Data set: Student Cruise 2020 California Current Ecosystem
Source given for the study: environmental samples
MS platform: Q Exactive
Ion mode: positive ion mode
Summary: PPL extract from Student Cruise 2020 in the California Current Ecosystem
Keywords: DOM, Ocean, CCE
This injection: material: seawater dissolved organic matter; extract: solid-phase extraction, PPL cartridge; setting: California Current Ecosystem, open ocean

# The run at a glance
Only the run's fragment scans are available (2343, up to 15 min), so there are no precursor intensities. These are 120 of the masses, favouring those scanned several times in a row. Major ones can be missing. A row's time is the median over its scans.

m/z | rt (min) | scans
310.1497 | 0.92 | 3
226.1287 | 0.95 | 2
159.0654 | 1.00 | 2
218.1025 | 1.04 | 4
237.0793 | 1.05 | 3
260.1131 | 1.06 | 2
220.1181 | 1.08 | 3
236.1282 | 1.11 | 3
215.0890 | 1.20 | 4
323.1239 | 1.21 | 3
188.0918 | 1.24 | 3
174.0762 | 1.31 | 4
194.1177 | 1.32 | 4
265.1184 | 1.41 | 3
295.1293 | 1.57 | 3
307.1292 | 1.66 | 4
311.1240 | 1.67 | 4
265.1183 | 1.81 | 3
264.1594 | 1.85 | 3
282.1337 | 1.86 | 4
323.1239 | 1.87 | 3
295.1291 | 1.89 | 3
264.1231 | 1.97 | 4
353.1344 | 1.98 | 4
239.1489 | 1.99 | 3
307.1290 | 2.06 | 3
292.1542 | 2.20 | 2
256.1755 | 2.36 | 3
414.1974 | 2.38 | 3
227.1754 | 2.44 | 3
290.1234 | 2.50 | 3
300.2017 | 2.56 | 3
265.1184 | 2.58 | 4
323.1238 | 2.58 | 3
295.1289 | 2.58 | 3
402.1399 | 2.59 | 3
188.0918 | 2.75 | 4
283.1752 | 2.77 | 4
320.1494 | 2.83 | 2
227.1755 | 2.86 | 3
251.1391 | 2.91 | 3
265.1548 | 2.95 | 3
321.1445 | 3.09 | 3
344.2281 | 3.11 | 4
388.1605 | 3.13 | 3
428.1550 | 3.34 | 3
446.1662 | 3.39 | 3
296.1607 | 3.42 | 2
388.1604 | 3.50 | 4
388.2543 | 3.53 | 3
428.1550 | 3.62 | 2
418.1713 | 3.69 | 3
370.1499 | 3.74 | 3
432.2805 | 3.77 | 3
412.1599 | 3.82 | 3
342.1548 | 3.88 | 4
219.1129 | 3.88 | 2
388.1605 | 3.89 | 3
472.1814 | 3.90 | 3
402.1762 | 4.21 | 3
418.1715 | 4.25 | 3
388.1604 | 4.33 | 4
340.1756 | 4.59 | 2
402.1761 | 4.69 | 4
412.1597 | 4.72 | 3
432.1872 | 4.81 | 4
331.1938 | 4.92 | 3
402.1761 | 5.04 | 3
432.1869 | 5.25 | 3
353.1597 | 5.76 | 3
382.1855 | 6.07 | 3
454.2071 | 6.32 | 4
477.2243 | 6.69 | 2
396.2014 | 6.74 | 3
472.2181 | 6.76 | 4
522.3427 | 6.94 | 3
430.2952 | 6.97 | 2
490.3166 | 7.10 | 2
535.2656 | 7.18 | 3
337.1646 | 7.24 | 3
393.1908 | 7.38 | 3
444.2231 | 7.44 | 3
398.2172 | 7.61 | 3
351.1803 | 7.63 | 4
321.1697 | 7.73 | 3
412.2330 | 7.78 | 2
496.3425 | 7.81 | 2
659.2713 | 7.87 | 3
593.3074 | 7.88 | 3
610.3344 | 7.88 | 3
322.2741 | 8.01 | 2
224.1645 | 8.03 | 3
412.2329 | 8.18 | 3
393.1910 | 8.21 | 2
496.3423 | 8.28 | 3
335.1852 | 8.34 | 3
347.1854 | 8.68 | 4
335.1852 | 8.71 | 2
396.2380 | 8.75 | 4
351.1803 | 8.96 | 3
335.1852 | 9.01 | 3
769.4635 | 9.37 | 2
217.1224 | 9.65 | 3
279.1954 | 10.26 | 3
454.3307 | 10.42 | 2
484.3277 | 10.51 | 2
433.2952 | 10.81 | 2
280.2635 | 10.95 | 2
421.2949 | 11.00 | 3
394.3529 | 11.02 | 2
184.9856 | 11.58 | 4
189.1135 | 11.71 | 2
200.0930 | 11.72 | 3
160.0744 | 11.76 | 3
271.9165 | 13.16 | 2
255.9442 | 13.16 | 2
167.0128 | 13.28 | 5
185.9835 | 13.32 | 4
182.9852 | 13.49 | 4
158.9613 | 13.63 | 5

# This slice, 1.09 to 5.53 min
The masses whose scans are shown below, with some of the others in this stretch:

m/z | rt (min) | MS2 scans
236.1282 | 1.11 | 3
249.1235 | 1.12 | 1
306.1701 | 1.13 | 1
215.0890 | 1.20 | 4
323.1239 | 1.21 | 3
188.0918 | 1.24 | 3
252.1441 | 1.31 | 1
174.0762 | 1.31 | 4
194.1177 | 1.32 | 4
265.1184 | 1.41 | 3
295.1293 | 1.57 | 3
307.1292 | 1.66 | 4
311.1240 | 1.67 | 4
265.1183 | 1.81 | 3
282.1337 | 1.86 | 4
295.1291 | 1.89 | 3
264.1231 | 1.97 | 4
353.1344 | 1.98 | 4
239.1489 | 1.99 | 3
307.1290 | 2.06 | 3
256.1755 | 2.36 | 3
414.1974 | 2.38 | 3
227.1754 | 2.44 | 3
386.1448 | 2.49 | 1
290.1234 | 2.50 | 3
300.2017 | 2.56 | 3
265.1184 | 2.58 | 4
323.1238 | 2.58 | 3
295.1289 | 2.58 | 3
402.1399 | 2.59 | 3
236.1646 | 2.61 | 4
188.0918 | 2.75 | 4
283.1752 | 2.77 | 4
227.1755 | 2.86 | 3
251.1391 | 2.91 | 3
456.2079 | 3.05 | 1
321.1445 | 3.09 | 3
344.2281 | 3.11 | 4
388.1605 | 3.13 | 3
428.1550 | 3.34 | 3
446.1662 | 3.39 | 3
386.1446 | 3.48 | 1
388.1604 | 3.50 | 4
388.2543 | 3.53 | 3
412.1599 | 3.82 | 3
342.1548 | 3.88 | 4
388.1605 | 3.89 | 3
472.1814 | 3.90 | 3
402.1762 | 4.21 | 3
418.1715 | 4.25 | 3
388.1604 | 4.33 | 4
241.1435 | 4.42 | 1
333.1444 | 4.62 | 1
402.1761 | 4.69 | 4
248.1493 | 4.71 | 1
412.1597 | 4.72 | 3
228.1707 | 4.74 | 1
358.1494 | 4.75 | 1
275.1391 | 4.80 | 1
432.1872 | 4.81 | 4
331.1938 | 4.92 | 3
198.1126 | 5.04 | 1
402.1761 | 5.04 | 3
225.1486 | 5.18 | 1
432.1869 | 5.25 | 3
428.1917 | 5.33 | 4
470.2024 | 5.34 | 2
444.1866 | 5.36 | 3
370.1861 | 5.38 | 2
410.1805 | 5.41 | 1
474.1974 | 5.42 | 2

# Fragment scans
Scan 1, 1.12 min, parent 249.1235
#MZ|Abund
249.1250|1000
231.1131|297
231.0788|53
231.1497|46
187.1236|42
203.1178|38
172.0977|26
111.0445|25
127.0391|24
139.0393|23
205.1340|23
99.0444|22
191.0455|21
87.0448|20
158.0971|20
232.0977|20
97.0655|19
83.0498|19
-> The ion is C13H17N2O3+. A better scan would help confirm this.
Fragment ions: 249.1250 C13H17N2O3+ precursor; 232.0977 C13H14NO3+ (loss of NH3); 231.1131 C13H15N2O2+ (loss of H2O); 205.1340 C12H17N2O+ (loss of CO2); 203.1178 C12H15N2O+ (loss of CH2O2); 191.0455 C9H7N2O3+ (loss of C4H10); 187.1236 C12H15N2+ (loss of CH2O3); 172.0977 C8H14NO3+ (loss of C5H3N); 158.0971 C11H12N+ (loss of C2H5NO3); 139.0393 C7H7O3+; 127.0391 C6H7O3+; 111.0445 C6H7O2+; 99.0444 C5H7O2+; 97.0655 C6H9O+; 87.0448 C4H7O2+; 83.0498 C5H7O+

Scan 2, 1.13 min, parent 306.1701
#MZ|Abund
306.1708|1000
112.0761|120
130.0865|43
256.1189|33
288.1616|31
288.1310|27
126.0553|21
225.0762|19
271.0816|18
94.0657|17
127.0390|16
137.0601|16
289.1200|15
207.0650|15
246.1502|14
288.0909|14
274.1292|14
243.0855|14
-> Tentative composition C17H24NO4+.
Fragment ions: 306.1708 C17H24NO4+ precursor; 288.1616 C17H22NO3+ (loss of H2O); 246.1502 C15H20NO2+ (loss of C2H4O2); 137.0601 C8H9O2+; 130.0865 C6H12NO2+; 127.0390 C6H7O3+; 126.0553 C6H8NO2+; 112.0761 C6H10NO+; 94.0657 C6H8N+

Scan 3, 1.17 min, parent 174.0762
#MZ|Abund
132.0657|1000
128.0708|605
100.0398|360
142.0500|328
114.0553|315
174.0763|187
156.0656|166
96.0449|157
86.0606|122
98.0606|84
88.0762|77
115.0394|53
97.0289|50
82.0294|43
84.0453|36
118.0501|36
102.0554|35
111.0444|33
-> The ion is C7H12NO4+.
Fragment ions: 174.0763 C7H12NO4+ precursor; 156.0656 C7H10NO3+ (loss of H2O); 142.0500 C6H8NO3+ (loss of CH4O); 132.0657 C5H10NO3+ (loss of C2H2O); 128.0708 C6H10NO2+ (loss of CH2O2); 115.0394 C5H7O3+ (loss of C2H5NO); 114.0553 C5H8NO2+ (loss of C2H4O2); 100.0398 C4H6NO2+ (loss of C3H6O2); 98.0606 C5H8NO+ (loss of C2H4O3); 97.0289 C5H5O2+ (loss of C2H7NO2); 96.0449 C5H6NO+ (loss of C2H6O3); 88.0762 C4H10NO+ (loss of C3H2O3); 86.0606 C4H8NO+ (loss of C3H4O3); 82.0294 C4H4NO+ (loss of C3H8O3)

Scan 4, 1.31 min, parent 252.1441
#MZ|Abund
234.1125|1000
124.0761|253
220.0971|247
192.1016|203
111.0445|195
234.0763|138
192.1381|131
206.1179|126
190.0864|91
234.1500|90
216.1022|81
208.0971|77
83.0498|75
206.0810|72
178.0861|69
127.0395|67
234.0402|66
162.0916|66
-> Tentative composition C10H22NO6+. Another ion of the same compound would help confirm this.

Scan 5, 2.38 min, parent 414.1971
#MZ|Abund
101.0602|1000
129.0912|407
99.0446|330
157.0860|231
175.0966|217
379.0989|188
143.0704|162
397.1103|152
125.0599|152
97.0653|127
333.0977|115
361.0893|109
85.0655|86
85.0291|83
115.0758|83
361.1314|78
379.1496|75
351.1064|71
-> Tentative composition C16H32NO11+.
Fragment ions: 175.0966 C8H15O4+; 157.0860 C8H13O3+; 143.0704 C7H11O3+; 129.0912 C7H13O2+; 125.0599 C7H9O2+; 115.0758 C6H11O2+; 101.0602 C5H9O2+; 99.0446 C5H7O2+; 97.0653 C6H9O+; 85.0655 C5H9O+; 85.0291 C4H5O2+

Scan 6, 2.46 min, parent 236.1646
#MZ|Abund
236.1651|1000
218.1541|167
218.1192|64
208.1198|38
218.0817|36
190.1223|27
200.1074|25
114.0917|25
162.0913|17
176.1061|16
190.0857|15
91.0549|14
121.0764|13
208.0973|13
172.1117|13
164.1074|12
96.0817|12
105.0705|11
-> The ion is C14H22NO2+.
Fragment ions: 236.1651 C14H22NO2+ precursor; 218.1541 C14H20NO+ (loss of H2O); 164.1074 C10H14NO+ (loss of C4H8O); 162.0913 C10H12NO+ (loss of C4H10O); 114.0917 C6H12NO+; 105.0705 C8H9+; 96.0817 C6H10N+; 91.0549 C7H7+

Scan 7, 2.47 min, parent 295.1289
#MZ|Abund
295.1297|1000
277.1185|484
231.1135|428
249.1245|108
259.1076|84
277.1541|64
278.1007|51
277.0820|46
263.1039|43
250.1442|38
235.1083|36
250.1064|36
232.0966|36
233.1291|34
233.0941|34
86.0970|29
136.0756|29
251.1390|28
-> The ion is C14H19N2O5+.
Fragment ions: 295.1297 C14H19N2O5+ precursor; 277.1185 C14H17N2O4+ (loss of H2O); 263.1039 C13H15N2O4+ (loss of CH4O); 249.1245 C13H17N2O3+ (loss of CH2O2); 235.1083 C12H15N2O3+ (loss of C2H4O2); 233.1291 C13H17N2O2+ (loss of CH2O3); 231.1135 C13H15N2O2+ (loss of CH2O2 + H2O); 136.0756 C8H10NO+; 86.0970 C5H12N+

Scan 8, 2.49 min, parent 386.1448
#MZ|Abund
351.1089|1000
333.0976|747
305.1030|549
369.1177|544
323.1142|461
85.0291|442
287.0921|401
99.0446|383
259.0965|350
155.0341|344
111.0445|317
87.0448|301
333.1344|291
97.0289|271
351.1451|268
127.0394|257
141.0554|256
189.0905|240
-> The ion is C17H24NO9+.
Fragment ions: 351.1089 C17H19O8+ (loss of H2O + NH3); 333.0976 C17H17O7+ (loss of 2 H2O + NH3); 323.1142 C16H19O7+ (loss of CH5NO2); 305.1030 C16H17O6+; 287.0921 C16H15O5+; 155.0341 C7H7O4+; 141.0554 C7H9O3+; 127.0394 C6H7O3+; 111.0445 C6H7O2+; 99.0446 C5H7O2+; 97.0289 C5H5O2+; 87.0448 C4H7O2+; 85.0291 C4H5O2+

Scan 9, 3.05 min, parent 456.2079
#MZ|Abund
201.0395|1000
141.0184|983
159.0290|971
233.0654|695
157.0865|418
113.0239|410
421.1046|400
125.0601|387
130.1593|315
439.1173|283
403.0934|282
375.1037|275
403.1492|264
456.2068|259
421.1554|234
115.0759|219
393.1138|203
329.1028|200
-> Tentative composition C18H34NO12+.
Fragment ions: 456.2068 C18H34NO12+ precursor; 201.0395 C8H9O6+; 159.0290 C6H7O5+; 157.0865 C8H13O3+; 141.0184 C6H5O4+; 125.0601 C7H9O2+; 115.0759 C6H11O2+; 113.0239 C5H5O3+

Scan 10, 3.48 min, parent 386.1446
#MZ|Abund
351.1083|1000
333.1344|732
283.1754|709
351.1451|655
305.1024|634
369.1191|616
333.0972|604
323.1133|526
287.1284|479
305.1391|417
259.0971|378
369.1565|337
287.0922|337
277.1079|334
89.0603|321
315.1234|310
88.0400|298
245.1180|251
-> The ion is C17H24NO9+.
Fragment ions: 369.1191 C17H21O9+ (loss of NH3); 351.1083 C17H19O8+ (loss of H2O + NH3); 323.1133 C16H19O7+ (loss of CH5NO2); 305.1024 C16H17O6+; 287.0922 C16H15O5+; 277.1079 C15H17O5+; 259.0971 C15H15O4+; 245.1180 C15H17O3+; 89.0603 C4H9O2+

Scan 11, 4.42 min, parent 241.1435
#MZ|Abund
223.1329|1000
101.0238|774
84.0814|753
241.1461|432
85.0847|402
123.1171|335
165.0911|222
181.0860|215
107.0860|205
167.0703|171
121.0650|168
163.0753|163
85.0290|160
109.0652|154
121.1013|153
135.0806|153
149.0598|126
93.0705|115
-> Precursor loses H2O to 223.1329. Low-mass fragments fit 135.0806 C9H11O+, 123.1171 C9H15+, 121.1013 C9H13+, 121.0650 C8H9O+, 109.0652 C7H9O+, 107.0860 C8H11+, 101.0238 C4H5O3+, 93.0705 C7H9+, 85.0290 C4H5O2+, 84.0814 C5H10N+. Possible markers: 84.0814 (lysine or pipecolate immonium).

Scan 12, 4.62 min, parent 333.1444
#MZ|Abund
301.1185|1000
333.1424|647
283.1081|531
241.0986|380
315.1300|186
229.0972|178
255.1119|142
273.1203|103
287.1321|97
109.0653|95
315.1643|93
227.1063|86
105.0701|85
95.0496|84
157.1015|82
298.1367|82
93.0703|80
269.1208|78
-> Precursor loses CH4O to 301.1185. Low-mass fragments fit 157.1015 C12H13+, 109.0653 C7H9O+, 105.0701 C8H9+, 95.0496 C6H7O+, 93.0703 C7H9+.

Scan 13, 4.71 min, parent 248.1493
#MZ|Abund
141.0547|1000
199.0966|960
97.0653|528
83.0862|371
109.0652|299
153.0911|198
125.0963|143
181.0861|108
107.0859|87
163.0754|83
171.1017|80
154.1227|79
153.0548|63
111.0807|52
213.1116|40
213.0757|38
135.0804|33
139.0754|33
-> Ion C11H22NO5+, likely [M+NH4]+ of C11H18O5; structure open.
Fragment ions: 199.0966 C10H15O4+; 181.0861 C10H13O3+; 171.1017 C9H15O3+ (loss of C2H7NO2); 163.0754 C10H11O2+; 154.1227 C9H16NO+ (loss of C2H6O4); 153.0911 C9H13O2+; 153.0548 C8H9O3+; 125.0963 C8H13O+; 111.0807 C7H11O+; 109.0652 C7H9O+; 107.0859 C8H11+; 97.0653 C6H9O+; 83.0862 C6H11+

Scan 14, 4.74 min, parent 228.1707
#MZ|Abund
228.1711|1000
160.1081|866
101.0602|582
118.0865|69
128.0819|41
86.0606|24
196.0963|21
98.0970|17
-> Ion C11H22N3O2+, likely [M+H]+ of C11H21N3O2; structure open.
Chance of each structure for C11H21N3O2 [M+H]+: COC(=O)CCCN(CC=C(C)C)C(=N)N (in silico) 0.14; not listed 0.86
Fragment ions: 228.1711 C11H22N3O2+ precursor; 160.1081 C6H14N3O2+ (loss of C5H8); 128.0819 C5H10N3O+; 118.0865 C5H12NO2+; 101.0602 C5H9O2+

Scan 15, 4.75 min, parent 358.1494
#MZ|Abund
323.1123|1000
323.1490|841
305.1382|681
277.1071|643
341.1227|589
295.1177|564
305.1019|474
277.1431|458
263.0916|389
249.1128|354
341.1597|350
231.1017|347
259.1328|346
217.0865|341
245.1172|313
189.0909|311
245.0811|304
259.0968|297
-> Ion C16H24NO8+, likely [M+NH4]+ of C16H20O8; structure open.

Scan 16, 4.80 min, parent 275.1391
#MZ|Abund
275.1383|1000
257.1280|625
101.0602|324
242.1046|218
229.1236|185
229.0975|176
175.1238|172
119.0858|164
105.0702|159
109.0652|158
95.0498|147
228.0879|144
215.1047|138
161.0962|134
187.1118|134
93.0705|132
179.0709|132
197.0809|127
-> Tentative composition C15H19N2O3+.
Fragment ions: 275.1383 C15H19N2O3+ precursor; 229.0975 C13H13N2O2+ (loss of C2H6O); 187.1118 C13H15O+ (loss of C2H4N2O2); 179.0709 C10H11O3+ (loss of C5H8N2); 175.1238 C11H15N2+; 161.0962 C11H13O+; 119.0858 C9H11+; 109.0652 C7H9O+; 105.0702 C8H9+; 101.0602 C5H9O2+; 95.0498 C6H7O+; 93.0705 C7H9+

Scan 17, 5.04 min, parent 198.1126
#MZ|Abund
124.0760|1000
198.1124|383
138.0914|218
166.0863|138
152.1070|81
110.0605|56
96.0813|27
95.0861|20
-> Ion C10H16NO3+, likely [M+H]+ of C10H15NO3; structure open.
Fragment ions: 198.1124 C10H16NO3+ precursor; 166.0863 C9H12NO2+ (loss of CH4O); 152.1070 C9H14NO+ (loss of CH2O2); 138.0914 C8H12NO+ (loss of C2H4O2); 124.0760 C7H10NO+ (loss of C3H6O2); 110.0605 C6H8NO+ (loss of C4H8O2)

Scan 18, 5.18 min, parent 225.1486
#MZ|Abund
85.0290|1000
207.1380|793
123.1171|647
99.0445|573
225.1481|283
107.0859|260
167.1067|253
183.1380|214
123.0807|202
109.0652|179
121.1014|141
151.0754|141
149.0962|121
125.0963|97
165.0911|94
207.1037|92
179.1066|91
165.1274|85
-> Ion C13H21O3+, likely [M+H]+ of C13H20O3; structure open.
Fragment ions: 225.1481 C13H21O3+ precursor; 207.1380 C13H19O2+ (loss of H2O); 183.1380 C11H19O2+ (loss of C2H2O); 179.1066 C11H15O2+ (loss of C2H6O); 167.1067 C10H15O2+ (loss of C3H6O); 165.1274 C11H17O+ (loss of C2H4O2); 165.0911 C10H13O2+ (loss of C3H8O); 151.0754 C9H11O2+ (loss of C4H10O); 149.0962 C10H13O+ (loss of C3H8O2); 125.0963 C8H13O+; 123.1171 C9H15+; 123.0807 C8H11O+; 121.1014 C9H13+; 109.0652 C7H9O+; 107.0859 C8H11+; 99.0445 C5H7O2+; 85.0290 C4H5O2+

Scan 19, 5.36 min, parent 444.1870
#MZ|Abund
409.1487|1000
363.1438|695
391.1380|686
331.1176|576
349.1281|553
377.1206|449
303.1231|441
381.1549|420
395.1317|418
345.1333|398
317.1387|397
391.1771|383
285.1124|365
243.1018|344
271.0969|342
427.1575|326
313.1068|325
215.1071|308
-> Ion C20H30NO10+, likely [M+NH4]+ of C20H26O10; structure open.

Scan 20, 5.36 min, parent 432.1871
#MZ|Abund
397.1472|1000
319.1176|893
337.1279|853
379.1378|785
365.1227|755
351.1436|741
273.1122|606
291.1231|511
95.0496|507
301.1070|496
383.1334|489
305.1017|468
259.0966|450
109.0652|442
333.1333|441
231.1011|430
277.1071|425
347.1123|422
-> The ion is C19H30NO10+. A better scan would help confirm this.

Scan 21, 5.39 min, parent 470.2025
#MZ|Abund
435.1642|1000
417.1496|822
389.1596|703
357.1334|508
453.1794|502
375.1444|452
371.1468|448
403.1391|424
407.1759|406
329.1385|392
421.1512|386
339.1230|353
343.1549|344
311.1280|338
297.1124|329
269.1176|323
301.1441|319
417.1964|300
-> Ion C22H32NO10+, likely [M+NH4]+ of C22H28O10; structure open.

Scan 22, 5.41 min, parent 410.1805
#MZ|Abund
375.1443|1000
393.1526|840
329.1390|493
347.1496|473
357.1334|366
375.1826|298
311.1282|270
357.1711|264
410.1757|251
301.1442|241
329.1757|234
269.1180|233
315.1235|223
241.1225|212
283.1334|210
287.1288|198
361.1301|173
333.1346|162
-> Ion C20H28NO8+, likely [M+NH4]+ of C20H24O8; structure open.
Fragment ions: 361.1301 C19H21O7+; 347.1496 C19H23O6+ (loss of CH5NO2); 333.1346 C18H21O6+ (loss of C2H7NO2); 329.1390 C19H21O5+; 315.1235 C18H19O5+; 311.1282 C19H19O4+; 301.1442 C18H21O4+; 287.1288 C17H19O4+; 283.1334 C18H19O3+; 269.1180 C17H17O3+; 241.1225 C16H17O2+

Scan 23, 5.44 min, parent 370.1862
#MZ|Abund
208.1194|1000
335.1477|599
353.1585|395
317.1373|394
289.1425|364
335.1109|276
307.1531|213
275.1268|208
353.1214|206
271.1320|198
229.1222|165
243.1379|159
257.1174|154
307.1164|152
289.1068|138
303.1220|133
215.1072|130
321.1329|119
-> Tentative composition C18H28NO7+. Another ion of the same compound would help confirm this.

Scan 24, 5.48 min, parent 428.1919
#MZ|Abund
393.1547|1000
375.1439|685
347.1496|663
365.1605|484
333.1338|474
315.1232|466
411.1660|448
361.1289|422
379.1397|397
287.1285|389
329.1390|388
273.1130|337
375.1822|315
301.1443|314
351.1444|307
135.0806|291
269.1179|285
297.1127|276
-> Ion C20H30NO9+, likely [M+NH4]+ of C20H26O9; structure open.
Fragment ions: 411.1660 C20H27O9+ (loss of NH3); 379.1397 C19H23O8+; 365.1605 C19H25O7+ (loss of CH5NO2); 361.1289 C19H21O7+; 351.1444 C18H23O7+ (loss of C2H7NO2); 347.1496 C19H23O6+; 333.1338 C18H21O6+; 329.1390 C19H21O5+; 315.1232 C18H19O5+; 301.1443 C18H21O4+; 297.1127 C18H17O4+; 287.1285 C17H19O4+; 269.1179 C17H17O3+; 135.0806 C9H11O+

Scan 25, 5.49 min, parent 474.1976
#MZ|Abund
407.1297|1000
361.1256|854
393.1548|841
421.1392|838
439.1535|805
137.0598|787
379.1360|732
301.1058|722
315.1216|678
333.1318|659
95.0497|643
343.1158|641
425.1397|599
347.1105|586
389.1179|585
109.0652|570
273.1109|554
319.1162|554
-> The ion is C21H32NO11+. A better scan would help confirm this.

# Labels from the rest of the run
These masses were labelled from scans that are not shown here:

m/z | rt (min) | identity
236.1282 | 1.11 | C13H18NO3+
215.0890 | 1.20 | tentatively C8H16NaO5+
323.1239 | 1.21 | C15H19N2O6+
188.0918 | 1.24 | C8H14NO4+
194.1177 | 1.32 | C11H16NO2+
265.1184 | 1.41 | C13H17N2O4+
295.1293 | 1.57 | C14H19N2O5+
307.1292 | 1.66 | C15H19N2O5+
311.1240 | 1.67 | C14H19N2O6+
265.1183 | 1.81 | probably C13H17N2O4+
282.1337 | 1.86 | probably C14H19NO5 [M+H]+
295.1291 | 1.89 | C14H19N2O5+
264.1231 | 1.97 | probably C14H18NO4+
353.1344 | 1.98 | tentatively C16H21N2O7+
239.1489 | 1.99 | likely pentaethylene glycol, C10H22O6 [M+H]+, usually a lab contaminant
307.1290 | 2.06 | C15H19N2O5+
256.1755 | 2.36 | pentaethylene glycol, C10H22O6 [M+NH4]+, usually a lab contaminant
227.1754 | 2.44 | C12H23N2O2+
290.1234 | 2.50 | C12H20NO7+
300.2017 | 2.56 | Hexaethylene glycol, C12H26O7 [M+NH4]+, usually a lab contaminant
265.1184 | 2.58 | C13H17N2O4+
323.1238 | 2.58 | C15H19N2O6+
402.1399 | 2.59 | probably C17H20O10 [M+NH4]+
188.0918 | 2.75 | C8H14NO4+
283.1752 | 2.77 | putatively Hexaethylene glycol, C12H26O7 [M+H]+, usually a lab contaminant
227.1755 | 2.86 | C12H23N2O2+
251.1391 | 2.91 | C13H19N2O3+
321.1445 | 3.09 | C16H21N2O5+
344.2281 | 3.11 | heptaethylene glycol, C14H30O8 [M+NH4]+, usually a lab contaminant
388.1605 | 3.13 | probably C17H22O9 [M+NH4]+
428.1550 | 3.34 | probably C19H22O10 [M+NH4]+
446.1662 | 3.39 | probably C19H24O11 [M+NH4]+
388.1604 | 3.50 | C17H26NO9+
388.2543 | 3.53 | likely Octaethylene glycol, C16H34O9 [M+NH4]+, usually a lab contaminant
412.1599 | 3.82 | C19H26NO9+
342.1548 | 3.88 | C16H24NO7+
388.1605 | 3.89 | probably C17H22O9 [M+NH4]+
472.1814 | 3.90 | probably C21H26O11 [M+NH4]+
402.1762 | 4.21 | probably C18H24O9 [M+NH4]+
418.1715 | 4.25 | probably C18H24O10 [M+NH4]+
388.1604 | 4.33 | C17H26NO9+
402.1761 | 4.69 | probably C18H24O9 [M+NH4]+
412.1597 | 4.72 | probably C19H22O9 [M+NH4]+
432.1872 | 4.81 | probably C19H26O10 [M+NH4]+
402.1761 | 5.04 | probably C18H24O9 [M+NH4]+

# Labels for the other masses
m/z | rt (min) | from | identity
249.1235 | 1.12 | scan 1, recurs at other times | probably C13H17N2O3+ (perhaps background, or a peak's tail)
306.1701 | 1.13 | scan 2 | tentatively C17H24NO4+
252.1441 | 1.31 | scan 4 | tentatively C10H22NO6+
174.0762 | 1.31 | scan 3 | C7H12NO4+
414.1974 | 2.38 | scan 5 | tentatively C16H32NO11+
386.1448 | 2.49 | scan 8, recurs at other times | C17H24NO9+ (perhaps background, or a peak's tail)
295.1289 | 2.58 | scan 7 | C14H19N2O5+
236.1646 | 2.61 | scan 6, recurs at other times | C14H22NO2+ (perhaps background, or a peak's tail)
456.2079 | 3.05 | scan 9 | tentatively C18H34NO12+
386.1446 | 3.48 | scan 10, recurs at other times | C17H24NO9+ (perhaps background, or a peak's tail)
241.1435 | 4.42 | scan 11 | no label
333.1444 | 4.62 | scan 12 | no label
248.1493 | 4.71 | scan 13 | probably C11H18O5 [M+NH4]+
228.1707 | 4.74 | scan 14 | probably C11H21N3O2 [M+H]+
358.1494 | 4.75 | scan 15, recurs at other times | probably C16H20O8 [M+NH4]+ (perhaps background, or a peak's tail)
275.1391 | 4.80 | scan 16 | tentatively C15H19N2O3+
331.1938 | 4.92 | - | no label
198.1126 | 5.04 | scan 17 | probably C10H15NO3 [M+H]+
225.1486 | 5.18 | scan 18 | probably C13H20O3 [M+H]+
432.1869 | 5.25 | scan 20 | probably C19H30NO10+
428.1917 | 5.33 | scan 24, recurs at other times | probably C20H26O9 [M+NH4]+ (perhaps background, or a peak's tail)
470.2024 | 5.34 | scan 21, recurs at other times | probably C22H28O10 [M+NH4]+ (perhaps background, or a peak's tail)
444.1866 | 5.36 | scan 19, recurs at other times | probably C20H26O10 [M+NH4]+ (perhaps background, or a peak's tail)
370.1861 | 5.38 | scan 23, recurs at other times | tentatively C18H28NO7+ (perhaps background, or a peak's tail)
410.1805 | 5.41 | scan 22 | probably C20H24O8 [M+NH4]+
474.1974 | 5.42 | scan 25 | probably C21H32NO11+